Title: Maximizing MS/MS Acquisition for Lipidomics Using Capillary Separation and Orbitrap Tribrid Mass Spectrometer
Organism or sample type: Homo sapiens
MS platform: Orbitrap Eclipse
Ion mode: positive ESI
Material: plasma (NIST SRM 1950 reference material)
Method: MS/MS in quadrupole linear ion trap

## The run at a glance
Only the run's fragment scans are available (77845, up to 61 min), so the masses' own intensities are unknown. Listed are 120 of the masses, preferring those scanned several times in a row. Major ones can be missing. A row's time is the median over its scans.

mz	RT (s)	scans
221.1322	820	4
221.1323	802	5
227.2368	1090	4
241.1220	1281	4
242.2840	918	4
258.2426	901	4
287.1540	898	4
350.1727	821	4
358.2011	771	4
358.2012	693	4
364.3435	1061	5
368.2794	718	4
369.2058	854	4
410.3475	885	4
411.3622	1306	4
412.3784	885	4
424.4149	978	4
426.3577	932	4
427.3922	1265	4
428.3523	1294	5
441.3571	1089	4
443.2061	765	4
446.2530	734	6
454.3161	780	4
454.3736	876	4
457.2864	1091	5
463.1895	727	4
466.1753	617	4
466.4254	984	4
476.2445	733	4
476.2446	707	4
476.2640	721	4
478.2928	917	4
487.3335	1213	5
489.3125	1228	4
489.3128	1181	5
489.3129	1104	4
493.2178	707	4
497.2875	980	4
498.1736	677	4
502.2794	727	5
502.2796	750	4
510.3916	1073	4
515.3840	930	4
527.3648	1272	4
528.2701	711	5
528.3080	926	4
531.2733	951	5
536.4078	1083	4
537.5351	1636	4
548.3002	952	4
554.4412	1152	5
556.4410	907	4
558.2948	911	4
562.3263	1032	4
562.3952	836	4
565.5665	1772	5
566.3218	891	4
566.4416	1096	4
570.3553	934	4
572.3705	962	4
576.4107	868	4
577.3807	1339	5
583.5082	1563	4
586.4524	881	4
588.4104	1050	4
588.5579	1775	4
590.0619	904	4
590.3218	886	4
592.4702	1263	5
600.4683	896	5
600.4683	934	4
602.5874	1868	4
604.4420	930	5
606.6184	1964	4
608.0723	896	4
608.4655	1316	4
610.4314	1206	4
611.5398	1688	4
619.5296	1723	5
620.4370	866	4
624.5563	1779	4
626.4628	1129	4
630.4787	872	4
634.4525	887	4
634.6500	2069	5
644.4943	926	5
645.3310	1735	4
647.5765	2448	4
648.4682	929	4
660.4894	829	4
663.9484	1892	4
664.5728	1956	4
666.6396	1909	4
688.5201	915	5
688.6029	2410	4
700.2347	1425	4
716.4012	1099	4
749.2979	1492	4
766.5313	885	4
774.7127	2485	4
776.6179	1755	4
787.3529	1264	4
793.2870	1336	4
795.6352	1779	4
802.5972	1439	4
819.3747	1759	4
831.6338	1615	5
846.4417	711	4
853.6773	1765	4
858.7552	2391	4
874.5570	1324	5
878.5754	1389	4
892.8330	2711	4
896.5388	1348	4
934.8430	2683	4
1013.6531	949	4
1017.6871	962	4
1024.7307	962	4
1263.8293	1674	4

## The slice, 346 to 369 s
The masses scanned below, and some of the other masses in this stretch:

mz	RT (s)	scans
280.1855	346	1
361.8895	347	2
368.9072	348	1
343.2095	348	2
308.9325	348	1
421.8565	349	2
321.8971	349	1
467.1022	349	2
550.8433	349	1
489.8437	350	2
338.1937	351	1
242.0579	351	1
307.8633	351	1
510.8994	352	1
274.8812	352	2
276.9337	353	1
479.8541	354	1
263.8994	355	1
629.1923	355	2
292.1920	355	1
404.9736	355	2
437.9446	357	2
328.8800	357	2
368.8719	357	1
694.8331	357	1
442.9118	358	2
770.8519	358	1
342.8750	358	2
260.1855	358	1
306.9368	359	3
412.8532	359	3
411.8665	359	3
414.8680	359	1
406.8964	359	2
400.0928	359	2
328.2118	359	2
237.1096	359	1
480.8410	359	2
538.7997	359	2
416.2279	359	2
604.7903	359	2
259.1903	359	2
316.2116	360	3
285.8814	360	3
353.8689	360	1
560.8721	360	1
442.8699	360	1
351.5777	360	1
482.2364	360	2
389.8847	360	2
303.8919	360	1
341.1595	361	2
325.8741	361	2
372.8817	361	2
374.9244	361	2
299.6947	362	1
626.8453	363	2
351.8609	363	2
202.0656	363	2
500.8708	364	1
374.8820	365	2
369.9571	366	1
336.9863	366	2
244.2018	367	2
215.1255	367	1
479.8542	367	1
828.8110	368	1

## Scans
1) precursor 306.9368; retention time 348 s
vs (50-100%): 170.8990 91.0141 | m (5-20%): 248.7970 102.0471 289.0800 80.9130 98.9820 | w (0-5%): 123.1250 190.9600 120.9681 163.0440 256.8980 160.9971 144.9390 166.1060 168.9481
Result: Likely inorganic or metal-containing ion. A better scan would help confirm this. Confidence 0.78.

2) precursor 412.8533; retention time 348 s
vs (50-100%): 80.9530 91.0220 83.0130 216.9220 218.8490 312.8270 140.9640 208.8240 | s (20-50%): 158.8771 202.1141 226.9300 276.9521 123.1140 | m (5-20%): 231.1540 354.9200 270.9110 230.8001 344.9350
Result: Likely inorganic or metal-containing ion. Confidence 0.65.

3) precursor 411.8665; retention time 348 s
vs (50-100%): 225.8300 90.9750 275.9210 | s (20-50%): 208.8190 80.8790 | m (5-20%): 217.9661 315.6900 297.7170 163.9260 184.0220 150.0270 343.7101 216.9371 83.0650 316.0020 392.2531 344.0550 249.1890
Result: Likely inorganic or metal-containing ion. Confidence 0.65.

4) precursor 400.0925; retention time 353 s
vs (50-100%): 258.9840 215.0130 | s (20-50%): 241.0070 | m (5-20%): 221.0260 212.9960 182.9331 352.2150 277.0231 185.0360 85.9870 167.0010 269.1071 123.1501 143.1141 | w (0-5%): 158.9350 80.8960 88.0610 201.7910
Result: Not annotated.

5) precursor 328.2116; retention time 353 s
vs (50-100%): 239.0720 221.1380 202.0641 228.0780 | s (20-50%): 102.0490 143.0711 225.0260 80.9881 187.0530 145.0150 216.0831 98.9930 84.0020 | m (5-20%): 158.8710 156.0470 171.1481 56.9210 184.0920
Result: Ion formula probably C17H30NO5+. Some main peaks are unassigned, so the spectrum may be mixed.

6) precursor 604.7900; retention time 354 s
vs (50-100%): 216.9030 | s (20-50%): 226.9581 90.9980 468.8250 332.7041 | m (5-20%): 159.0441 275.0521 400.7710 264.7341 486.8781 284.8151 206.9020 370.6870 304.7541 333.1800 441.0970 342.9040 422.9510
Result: Likely inorganic or metal-containing ion. Confidence 0.65.

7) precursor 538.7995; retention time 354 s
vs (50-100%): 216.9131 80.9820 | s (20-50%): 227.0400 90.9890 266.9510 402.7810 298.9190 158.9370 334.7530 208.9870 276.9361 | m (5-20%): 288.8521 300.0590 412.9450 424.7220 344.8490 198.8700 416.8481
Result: Likely inorganic or metal-containing ion. Confidence 0.65.

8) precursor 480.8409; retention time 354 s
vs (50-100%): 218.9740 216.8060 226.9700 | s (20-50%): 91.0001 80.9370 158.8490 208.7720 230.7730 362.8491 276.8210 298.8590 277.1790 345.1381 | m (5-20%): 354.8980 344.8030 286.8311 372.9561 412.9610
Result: Likely inorganic or metal-containing ion. Confidence 0.65.

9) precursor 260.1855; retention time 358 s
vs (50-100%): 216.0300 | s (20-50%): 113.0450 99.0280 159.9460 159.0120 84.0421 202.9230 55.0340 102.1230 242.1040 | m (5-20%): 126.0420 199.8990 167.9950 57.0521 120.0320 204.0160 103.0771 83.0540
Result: Ion formula probably C13H26NO4+. Some main peaks are unassigned, so the spectrum may be mixed.

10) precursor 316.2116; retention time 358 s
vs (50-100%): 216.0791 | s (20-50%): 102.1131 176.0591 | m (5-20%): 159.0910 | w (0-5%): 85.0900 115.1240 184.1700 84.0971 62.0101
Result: Ion formula probably C16H30NO5+. A better scan would help confirm this. Some main peaks are unassigned, so the spectrum may be mixed.

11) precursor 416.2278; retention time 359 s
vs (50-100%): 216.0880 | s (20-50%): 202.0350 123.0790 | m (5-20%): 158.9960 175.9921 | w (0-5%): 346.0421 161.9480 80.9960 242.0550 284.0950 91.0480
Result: Ion formula probably C20H34NO8+. A better scan would help confirm this.

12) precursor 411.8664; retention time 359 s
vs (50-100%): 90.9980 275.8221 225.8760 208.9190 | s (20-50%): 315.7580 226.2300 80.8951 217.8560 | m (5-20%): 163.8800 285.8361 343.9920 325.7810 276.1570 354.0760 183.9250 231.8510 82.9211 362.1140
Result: Likely inorganic or metal-containing ion. Confidence 0.65.

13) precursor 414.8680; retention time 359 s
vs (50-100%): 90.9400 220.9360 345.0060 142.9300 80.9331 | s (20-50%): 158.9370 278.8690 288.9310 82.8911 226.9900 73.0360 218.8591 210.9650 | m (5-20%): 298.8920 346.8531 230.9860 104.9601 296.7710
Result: Likely inorganic or metal-containing ion. Confidence 0.65.

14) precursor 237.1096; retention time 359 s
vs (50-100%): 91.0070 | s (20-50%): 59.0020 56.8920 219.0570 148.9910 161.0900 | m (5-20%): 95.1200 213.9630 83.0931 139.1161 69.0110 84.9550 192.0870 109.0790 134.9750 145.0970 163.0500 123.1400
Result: Neutral losses: CH3NO to 192.0870.

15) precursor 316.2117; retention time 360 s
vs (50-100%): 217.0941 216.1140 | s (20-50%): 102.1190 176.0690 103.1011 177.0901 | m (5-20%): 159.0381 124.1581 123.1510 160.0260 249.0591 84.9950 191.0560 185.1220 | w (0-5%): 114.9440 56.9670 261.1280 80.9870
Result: Ion formula probably C16H30NO5+. Confidence 0.66.

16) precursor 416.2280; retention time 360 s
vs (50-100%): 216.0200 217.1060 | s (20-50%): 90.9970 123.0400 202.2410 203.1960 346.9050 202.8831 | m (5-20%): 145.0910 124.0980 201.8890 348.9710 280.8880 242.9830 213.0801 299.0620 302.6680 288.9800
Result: Ion formula probably C20H34NO8+. A better scan would help confirm this. Some main peaks are unassigned, so the spectrum may be mixed.

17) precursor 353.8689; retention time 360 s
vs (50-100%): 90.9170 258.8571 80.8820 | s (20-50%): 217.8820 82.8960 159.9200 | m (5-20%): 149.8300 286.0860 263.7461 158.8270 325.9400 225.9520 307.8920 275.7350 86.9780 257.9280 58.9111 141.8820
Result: Likely inorganic or metal-containing ion. Confidence 0.65.

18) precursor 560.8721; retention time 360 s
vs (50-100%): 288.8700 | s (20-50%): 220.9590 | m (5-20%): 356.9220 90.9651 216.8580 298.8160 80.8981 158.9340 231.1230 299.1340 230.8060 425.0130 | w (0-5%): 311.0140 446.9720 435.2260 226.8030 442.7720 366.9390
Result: Likely inorganic or metal-containing ion. Confidence 0.65.

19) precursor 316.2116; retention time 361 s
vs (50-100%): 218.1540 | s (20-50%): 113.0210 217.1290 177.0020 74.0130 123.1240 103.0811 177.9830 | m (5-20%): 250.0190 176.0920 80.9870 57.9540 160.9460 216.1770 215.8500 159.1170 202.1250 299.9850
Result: Peaks explained: 218.1540 C14H20NO+, 176.0920 C7H14NO4+, 159.1170 C12H15+. Ion formula probably C16H30NO5+. Some main peaks are unassigned, so the spectrum may be mixed.

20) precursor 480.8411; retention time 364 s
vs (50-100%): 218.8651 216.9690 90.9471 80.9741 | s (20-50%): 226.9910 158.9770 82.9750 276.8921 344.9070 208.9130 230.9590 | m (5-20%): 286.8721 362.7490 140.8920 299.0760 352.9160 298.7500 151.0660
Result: Likely inorganic or metal-containing ion. Confidence 0.65.

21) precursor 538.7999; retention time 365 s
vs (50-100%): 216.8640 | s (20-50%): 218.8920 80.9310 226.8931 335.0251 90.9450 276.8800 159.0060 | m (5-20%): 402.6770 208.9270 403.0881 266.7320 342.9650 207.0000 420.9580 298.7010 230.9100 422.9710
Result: Likely inorganic or metal-containing ion. Confidence 0.65.

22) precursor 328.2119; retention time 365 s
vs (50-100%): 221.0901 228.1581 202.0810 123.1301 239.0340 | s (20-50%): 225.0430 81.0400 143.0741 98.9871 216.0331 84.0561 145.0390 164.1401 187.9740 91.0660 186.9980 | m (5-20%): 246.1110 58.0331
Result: Ion formula probably C17H30NO5+. Some main peaks are unassigned, so the spectrum may be mixed.

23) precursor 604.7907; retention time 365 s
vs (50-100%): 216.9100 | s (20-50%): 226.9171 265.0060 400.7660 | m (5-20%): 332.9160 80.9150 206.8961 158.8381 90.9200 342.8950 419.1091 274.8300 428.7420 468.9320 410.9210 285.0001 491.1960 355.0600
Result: Likely inorganic or metal-containing ion. Confidence 0.65.

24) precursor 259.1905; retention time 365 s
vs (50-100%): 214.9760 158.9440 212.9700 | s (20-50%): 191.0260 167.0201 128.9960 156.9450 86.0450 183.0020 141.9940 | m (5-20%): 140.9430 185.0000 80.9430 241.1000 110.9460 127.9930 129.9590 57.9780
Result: Ion formula probably C14H27O4+. Some main peaks are unassigned, so the spectrum may be mixed.

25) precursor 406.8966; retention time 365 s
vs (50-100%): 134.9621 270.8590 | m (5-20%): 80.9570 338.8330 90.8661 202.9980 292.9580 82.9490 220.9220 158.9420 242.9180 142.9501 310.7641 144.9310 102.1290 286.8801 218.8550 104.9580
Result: Likely inorganic or metal-containing ion. Confidence 0.65.

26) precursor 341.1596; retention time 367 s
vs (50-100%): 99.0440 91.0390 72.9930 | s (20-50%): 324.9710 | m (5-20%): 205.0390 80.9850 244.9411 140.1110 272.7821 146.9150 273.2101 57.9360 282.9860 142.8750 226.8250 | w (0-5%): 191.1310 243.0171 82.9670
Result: Assigned product ions: 99.0440 C5H7O2+, 91.0390 C3H7O3+. Ion formula probably C17H25O7+.

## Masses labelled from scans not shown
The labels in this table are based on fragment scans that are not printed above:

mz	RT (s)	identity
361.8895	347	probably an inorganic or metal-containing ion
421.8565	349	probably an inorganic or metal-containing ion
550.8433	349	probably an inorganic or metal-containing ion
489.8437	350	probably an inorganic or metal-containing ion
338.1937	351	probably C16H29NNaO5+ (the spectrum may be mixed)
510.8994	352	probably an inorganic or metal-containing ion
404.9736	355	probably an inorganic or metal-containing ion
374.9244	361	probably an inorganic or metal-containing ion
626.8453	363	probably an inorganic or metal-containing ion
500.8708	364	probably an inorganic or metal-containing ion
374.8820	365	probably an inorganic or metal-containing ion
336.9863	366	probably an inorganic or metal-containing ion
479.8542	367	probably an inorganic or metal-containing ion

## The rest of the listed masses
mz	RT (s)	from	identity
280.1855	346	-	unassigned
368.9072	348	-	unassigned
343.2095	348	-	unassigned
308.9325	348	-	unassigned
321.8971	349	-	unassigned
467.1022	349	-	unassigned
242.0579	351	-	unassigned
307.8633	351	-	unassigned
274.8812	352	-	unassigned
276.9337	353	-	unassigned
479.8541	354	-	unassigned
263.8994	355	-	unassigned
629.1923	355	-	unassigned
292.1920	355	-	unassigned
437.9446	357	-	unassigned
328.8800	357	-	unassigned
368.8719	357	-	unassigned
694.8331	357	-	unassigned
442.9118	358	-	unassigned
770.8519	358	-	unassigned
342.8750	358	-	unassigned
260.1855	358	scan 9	tentatively C13H26NO4+ (the spectrum may be mixed)
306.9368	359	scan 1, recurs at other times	probably an inorganic or metal-containing ion (perhaps background, or a peak's tail)
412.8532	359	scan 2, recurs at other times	probably an inorganic or metal-containing ion (perhaps background, or a peak's tail)
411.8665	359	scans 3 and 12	probably an inorganic or metal-containing ion
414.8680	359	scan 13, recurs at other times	probably an inorganic or metal-containing ion (perhaps background, or a peak's tail)
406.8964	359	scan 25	probably an inorganic or metal-containing ion
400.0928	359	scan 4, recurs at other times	unassigned (perhaps background, or a peak's tail)
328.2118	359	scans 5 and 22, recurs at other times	tentatively C17H30NO5+ (the spectrum may be mixed) (perhaps background, or a peak's tail)
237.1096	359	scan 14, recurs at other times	unassigned (perhaps background, or a peak's tail)
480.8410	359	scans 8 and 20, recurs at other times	probably an inorganic or metal-containing ion (perhaps background, or a peak's tail)
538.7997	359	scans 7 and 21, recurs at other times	probably an inorganic or metal-containing ion (perhaps background, or a peak's tail)
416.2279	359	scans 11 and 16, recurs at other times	tentatively C20H34NO8+ (perhaps background, or a peak's tail)
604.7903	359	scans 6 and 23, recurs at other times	probably an inorganic or metal-containing ion (perhaps background, or a peak's tail)
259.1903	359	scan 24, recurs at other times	tentatively C14H27O4+ (the spectrum may be mixed) (perhaps background, or a peak's tail)
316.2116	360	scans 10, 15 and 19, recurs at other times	tentatively C16H30NO5+ (the spectrum may be mixed) (perhaps background, or a peak's tail)
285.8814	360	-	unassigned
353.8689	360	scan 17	probably an inorganic or metal-containing ion
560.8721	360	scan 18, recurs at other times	probably an inorganic or metal-containing ion (perhaps background, or a peak's tail)
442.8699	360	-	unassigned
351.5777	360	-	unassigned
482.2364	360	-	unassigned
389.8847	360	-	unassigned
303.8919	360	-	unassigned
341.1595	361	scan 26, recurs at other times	tentatively C17H25O7+ (perhaps background, or a peak's tail)
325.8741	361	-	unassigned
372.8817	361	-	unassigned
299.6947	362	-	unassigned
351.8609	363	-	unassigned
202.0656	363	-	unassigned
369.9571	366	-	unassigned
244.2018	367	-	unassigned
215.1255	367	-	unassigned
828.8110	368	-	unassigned